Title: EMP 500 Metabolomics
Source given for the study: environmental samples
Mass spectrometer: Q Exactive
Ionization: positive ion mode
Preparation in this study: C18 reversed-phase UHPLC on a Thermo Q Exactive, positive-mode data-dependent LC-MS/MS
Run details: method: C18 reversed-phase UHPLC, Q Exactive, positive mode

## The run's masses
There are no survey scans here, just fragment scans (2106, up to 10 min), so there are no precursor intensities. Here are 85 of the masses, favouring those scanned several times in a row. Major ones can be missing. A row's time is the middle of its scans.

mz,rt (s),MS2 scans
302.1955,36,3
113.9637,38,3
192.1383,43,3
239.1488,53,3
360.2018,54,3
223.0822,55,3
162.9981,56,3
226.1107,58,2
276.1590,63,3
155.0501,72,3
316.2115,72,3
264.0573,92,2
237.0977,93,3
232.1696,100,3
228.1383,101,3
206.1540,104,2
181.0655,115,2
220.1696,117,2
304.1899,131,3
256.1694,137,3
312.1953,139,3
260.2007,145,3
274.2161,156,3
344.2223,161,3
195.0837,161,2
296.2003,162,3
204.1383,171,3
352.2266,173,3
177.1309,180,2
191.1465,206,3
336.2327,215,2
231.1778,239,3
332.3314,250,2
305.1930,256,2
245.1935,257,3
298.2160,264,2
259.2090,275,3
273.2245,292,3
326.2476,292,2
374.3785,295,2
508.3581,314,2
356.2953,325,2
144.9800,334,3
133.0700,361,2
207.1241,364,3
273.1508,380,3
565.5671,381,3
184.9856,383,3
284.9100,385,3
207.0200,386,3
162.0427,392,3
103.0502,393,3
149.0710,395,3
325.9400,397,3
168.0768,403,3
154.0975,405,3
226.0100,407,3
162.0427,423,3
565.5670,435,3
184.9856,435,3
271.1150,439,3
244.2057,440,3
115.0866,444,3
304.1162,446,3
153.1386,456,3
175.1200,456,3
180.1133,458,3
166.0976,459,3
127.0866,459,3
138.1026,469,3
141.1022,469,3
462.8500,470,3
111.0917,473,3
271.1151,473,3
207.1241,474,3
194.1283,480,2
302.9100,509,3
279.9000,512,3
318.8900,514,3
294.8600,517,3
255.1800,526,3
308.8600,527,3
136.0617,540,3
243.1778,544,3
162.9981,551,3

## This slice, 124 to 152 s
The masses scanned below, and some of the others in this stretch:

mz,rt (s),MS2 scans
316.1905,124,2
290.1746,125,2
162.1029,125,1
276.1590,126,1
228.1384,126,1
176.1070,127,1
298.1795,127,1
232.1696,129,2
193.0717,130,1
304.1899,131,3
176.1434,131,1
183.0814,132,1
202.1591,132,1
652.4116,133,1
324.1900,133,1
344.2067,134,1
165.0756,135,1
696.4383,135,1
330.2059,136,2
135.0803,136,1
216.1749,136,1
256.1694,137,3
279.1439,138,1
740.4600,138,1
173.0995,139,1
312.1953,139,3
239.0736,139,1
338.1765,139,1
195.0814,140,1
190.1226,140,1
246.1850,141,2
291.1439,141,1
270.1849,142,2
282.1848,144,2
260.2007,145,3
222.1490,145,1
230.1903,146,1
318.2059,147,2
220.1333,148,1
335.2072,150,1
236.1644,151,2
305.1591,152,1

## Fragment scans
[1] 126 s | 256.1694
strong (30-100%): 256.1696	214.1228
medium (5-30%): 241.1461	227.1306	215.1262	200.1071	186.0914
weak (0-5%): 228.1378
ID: The ion is C17H22NO+. Confidence 1.00.
Fragment ions: 186.0914 = C12H12NO+; 200.1071 = C13H14NO+; 214.1228 = C14H16NO+; 227.1306 = C15H17NO+•; 228.1378 = C15H18NO+; 241.1461 = C16H19NO+•; 256.1696 = C17H22NO+ precursor

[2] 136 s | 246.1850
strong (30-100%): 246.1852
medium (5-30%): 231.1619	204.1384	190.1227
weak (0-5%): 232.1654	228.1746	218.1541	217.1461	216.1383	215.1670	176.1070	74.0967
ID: The ion is C16H24NO+. Confidence 1.00.
Fragment ions: 74.0967 = C4H12N+; 176.1070 = C11H14NO+; 190.1227 = C12H16NO+; 204.1384 = C13H18NO+; 215.1670 = C15H21N+•; 216.1383 = C14H18NO+; 217.1461 = C14H19NO+•; 218.1541 = C14H20NO+; 228.1746 = C16H22N+; 231.1619 = C15H21NO+•; 246.1852 = C16H24NO+ precursor

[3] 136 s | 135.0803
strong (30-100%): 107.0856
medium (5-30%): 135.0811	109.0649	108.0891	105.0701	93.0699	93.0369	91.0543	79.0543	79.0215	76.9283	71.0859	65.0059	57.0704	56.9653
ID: Ion C9H11O+, likely [M+H]+ of C9H10O; structure open. Confidence 0.84. Likely class: Benzene and substituted derivatives.
Fragment ions: 79.0543 = C6H7+; 91.0543 = C7H7+; 93.0699 = C7H9+; 105.0701 = C8H9+; 107.0856 = C8H11+; 109.0649 = C7H9O+; 135.0811 = C9H11O+ precursor
Possible structures for C9H10O [M+H]+ (probability): 3,4-Dimethylbenzaldehyde, Cc1ccc(C=O)cc1C, p=15%; 2,4-Dimethylbenzaldehyde, Cc1ccc(C=O)c(C)c1, p=7%; 3,5-Dimethylbenzaldehyde, Cc1cc(C)cc(C=O)c1, p=4%; something else, p=74%

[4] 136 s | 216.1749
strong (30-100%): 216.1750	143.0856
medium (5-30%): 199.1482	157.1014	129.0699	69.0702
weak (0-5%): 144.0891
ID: The ion is C15H22N+. Confidence 1.00.
Fragment ions: 69.0702 = C5H9+; 129.0699 = C10H9+; 143.0856 = C11H11+; 157.1014 = C12H13+; 199.1482 = C15H19+; 216.1750 = C15H22N+ precursor

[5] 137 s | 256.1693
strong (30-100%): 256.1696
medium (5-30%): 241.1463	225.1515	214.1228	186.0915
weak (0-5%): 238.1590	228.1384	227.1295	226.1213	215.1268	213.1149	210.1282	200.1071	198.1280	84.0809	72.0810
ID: The ion is C17H22NO+. Confidence 1.00.
Fragment ions: 72.0810 = C4H10N+; 84.0809 = C5H10N+; 186.0915 = C12H12NO+; 198.1280 = C14H16N+; 200.1071 = C13H14NO+; 210.1282 = C15H16N+; 214.1228 = C14H16NO+; 225.1515 = C16H19N+•; 228.1384 = C15H18NO+; 238.1590 = C17H20N+; 241.1463 = C16H19NO+•; 256.1696 = C17H22NO+ precursor

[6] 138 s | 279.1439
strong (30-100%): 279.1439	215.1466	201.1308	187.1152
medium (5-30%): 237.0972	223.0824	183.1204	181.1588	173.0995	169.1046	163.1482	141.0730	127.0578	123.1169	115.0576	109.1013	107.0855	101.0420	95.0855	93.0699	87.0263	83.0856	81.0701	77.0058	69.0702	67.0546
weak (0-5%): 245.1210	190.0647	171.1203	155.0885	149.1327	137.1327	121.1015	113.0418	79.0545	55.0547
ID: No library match. Candidate ion formulas, none certain: C13H27O2S2+, score 0.72. Top candidate: [M+H]+ of C13H26O2S2. Under C13H27O2S2+: assigned ions: 237.0972 C10H21O2S2+, 223.0824 C9H19O2S2+, 215.1466 C12H23OS+, 201.1308 C11H21OS+, 187.1152 C10H19OS+, 183.1204 C11H19S+, 181.1588 C12H21O+, 173.0995 C9H17OS+, 171.1203 C10H19S+, 169.1046 C10H17S+, 163.1482 C12H19+, 155.0885 C9H15S+, 149.1327 C11H17+, 141.0730 C8H13S+, 137.1327 C10H17+, 127.0578 C7H11S+, 123.1169 C9H15+, 121.1015 C9H13+, 115.0576 C6H11S+, 113.0418 C6H9S+, 109.1013 C8H13+, 107.0855 C8H11+, 101.0420 C5H9S+, 95.0855 C7H11+, 93.0699 C7H9+, 87.0263 C4H7S+, 83.0856 C6H11+, 81.0701 C6H9+, 79.0545 C6H7+, 77.0058 C2H5OS+, 69.0702 C5H9+, 67.0546 C5H7+, 55.0547 C4H7+. Precursor loses C3H6 to 237.0972.

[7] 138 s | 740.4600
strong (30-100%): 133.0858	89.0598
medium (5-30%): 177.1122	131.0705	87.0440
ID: Likely HO-PEG16-OH, OCCOCCOCCOCCOCCOCCOCCOCCOCCOCCOCCOCCOCCOCCOCCOCCO (C32H66O17, [M+NH4]+). Confidence 0.83.
Fragment ions: 87.0440 = C4H7O2+; 89.0598 = C4H9O2+ from *CCOCCO; 131.0705 = C6H11O3+; 133.0858 = C6H13O3+ from *CCOCCOCCO; 177.1122 = C8H17O4+ from *CCOCCOCCOCCO
Possible structures for C32H66O17 [M+NH4]+ (probability): HO-PEG16-OH, OCCOCCOCCOCCOCCOCCOCCOCCOCCOCCOCCOCCOCCOCCOCCOCCO, p=83%; something else, p=17%

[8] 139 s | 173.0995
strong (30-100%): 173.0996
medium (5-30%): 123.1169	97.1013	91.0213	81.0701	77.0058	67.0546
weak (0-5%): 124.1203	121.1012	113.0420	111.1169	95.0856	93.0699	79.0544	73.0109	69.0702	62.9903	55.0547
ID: The ion is C9H17OS+. Confidence 0.99.
Fragment ions: 55.0547 = C4H7+; 62.9903 = CH3OS+; 67.0546 = C5H7+; 69.0702 = C5H9+; 73.0109 = C3H5S+; 77.0058 = C2H5OS+; 79.0544 = C6H7+; 81.0701 = C6H9+; 91.0213 = C3H7OS+; 93.0699 = C7H9+; 95.0856 = C7H11+; 97.1013 = C7H13+; 111.1169 = C8H15+; 113.0420 = C6H9S+; 121.1012 = C9H13+; 123.1169 = C9H15+; 173.0996 = C9H17OS+ precursor

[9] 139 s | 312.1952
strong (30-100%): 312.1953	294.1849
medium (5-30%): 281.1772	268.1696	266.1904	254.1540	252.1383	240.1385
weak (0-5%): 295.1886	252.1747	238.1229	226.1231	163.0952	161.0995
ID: Tentative composition C20H26NO2+. Confidence 0.79.
Fragment ions: 226.1231 = C15H16NO+; 238.1229 = C16H16NO+; 240.1385 = C16H18NO+; 252.1383 = C17H18NO+; 252.1747 = C18H22N+; 254.1540 = C17H20NO+; 266.1904 = C19H24N+; 268.1696 = C18H22NO+; 281.1772 = C19H23NO+•; 294.1849 = C20H24NO+; 312.1953 = C20H26NO2+ precursor

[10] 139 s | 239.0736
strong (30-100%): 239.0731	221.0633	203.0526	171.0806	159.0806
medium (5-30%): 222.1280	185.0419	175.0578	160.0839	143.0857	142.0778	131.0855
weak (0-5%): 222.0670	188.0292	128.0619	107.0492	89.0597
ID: The ion is C12H15O3S+. Confidence 0.99.
Fragment ions: 107.0492 = C7H7O+; 131.0855 = C10H11+; 142.0778 = C11H10+•; 143.0857 = C11H11+; 159.0806 = C11H11O+; 171.0806 = C12H11O+; 175.0578 = C11H11S+; 185.0419 = C12H9S+; 203.0526 = C12H11OS+; 221.0633 = C12H13O2S+; 239.0731 = C12H15O3S+ precursor

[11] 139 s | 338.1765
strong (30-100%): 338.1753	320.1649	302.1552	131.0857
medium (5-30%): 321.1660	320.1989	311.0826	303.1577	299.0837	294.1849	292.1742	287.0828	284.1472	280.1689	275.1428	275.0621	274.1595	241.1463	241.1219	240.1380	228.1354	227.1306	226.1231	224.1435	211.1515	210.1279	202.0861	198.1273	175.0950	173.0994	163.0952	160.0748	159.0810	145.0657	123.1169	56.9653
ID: Tentative composition C21H24NO3+. A better scan would help confirm this. Confidence 0.77.
Fragment ions: 123.1169 = C9H15+; 131.0857 = C10H11+; 145.0657 = C10H9O+; 159.0810 = C11H11O+; 198.1273 = C14H16N+; 202.0861 = C12H12NO2+; 210.1279 = C15H16N+; 224.1435 = C16H18N+; 226.1231 = C15H16NO+; 227.1306 = C15H17NO+•; 240.1380 = C16H18NO+; 241.1219 = C16H17O2+; 241.1463 = C16H19NO+•; 274.1595 = C20H20N+; 275.1428 = C20H19O+; 280.1689 = C19H22NO+; 294.1849 = C20H24NO+; 302.1552 = C21H20NO+; 320.1649 = C21H22NO2+; 338.1753 = C21H24NO3+ precursor

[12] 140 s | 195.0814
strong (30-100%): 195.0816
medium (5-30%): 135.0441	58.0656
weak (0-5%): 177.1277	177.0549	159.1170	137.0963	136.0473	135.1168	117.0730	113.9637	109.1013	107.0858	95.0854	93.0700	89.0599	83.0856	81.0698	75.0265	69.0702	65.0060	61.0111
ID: The ion is C9H16NaOS+. Another ion of the same compound would help confirm this.

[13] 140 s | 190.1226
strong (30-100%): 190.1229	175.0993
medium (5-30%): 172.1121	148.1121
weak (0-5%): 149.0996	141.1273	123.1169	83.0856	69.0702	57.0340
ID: Ion C12H16NO+, likely [M+H]+ of C12H15NO; structure open. Confidence 0.90.
Fragment ions: 57.0340 = C3H5O+; 69.0702 = C5H9+; 83.0856 = C6H11+; 123.1169 = C9H15+; 148.1121 = C10H14N+; 172.1121 = C12H14N+; 175.0993 = C11H13NO+•; 190.1229 = C12H16NO+ precursor

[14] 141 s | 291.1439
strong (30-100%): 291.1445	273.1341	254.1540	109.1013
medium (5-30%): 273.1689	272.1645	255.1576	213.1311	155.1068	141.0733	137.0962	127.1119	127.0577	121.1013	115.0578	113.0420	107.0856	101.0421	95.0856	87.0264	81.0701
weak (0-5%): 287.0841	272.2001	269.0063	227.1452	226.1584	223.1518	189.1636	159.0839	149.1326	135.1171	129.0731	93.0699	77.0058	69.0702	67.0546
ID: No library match. Formula: undetermined. Precursor loses H2O to 273.1341. Fragments with one fitting formula: 121.1013 C9H13+, 109.1013 C8H13+, 107.0856 C8H11+, 95.0856 C7H11+, 93.0699 C7H9+, 81.0701 C6H9+, 67.0546 C5H7+.

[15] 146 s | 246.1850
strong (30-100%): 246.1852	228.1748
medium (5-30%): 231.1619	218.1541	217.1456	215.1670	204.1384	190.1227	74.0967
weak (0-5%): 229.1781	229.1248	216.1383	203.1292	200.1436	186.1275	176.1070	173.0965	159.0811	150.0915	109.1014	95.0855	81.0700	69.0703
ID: The ion is C16H24NO+. Confidence 1.00.
Fragment ions: 69.0703 = C5H9+; 74.0967 = C4H12N+; 81.0700 = C6H9+; 95.0855 = C7H11+; 109.1014 = C8H13+; 150.0915 = C9H12NO+; 159.0811 = C11H11O+; 173.0965 = C12H13O+; 176.1070 = C11H14NO+; 186.1275 = C13H16N+; 190.1227 = C12H16NO+; 200.1436 = C14H18N+; 204.1384 = C13H18NO+; 215.1670 = C15H21N+•; 216.1383 = C14H18NO+; 217.1456 = C14H19NO+•; 218.1541 = C14H20NO+; 228.1748 = C16H22N+; 231.1619 = C15H21NO+•; 246.1852 = C16H24NO+ precursor

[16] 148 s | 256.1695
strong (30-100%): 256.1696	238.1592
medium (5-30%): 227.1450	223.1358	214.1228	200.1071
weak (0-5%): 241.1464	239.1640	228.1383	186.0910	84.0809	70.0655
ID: The ion is C17H22NO+. Confidence 1.00.
Fragment ions: 70.0655 = C4H8N+; 84.0809 = C5H10N+; 186.0910 = C12H12NO+; 200.1071 = C13H14NO+; 214.1228 = C14H16NO+; 223.1358 = C16H17N+•; 228.1383 = C15H18NO+; 238.1592 = C17H20N+; 256.1696 = C17H22NO+ precursor

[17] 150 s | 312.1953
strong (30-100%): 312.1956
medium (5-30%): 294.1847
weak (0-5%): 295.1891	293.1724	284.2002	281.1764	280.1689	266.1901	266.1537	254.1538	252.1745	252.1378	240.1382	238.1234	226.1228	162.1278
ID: Tentative composition C20H26NO2+. Confidence 0.79.
Fragment ions: 162.1278 = C11H16N+; 226.1228 = C15H16NO+; 238.1234 = C16H16NO+; 240.1382 = C16H18NO+; 252.1378 = C17H18NO+; 252.1745 = C18H22N+; 254.1538 = C17H20NO+; 266.1537 = C18H20NO+; 266.1901 = C19H24N+; 280.1689 = C19H22NO+; 284.2002 = C19H26NO+; 294.1847 = C20H24NO+; 312.1956 = C20H26NO2+ precursor

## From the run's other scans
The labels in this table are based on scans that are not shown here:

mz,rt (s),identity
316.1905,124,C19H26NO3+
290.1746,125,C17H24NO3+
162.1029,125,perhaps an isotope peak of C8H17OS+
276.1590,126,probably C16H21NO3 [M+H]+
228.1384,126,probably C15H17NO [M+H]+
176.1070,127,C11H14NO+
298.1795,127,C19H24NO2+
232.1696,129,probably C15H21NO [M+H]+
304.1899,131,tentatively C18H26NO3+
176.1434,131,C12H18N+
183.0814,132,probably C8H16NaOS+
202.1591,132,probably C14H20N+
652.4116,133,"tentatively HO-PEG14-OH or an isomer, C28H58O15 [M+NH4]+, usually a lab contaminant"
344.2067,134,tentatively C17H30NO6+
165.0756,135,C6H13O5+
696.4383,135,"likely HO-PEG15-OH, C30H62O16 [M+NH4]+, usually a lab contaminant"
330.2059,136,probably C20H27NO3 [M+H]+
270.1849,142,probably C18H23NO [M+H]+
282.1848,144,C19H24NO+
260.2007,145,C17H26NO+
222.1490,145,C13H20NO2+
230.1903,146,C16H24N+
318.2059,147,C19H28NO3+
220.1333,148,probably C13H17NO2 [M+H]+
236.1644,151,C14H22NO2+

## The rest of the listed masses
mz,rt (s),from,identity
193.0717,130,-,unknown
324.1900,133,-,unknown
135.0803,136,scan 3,probably C9H10O [M+H]+
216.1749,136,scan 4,C15H22N+
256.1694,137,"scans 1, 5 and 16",C17H22NO+
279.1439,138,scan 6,unknown
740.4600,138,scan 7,"likely HO-PEG16-OH, C32H66O17 [M+NH4]+, usually a lab contaminant"
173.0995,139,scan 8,C9H17OS+
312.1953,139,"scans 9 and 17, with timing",probably [M+H-H2O]+ of the molecule that gives 330.2059 (C20H27NO3)
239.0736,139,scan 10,C12H15O3S+
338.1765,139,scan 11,tentatively C21H24NO3+
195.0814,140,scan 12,probably C9H16NaOS+
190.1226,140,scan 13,probably C12H15NO [M+H]+
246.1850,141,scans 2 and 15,C16H24NO+
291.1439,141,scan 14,unknown
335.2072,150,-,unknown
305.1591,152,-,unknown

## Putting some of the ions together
- At 136 s, 2 masses probably come from one molecule, C20H27NO3: 330.2059 [M+H]+ and 312.1953 [M+H-H2O]+.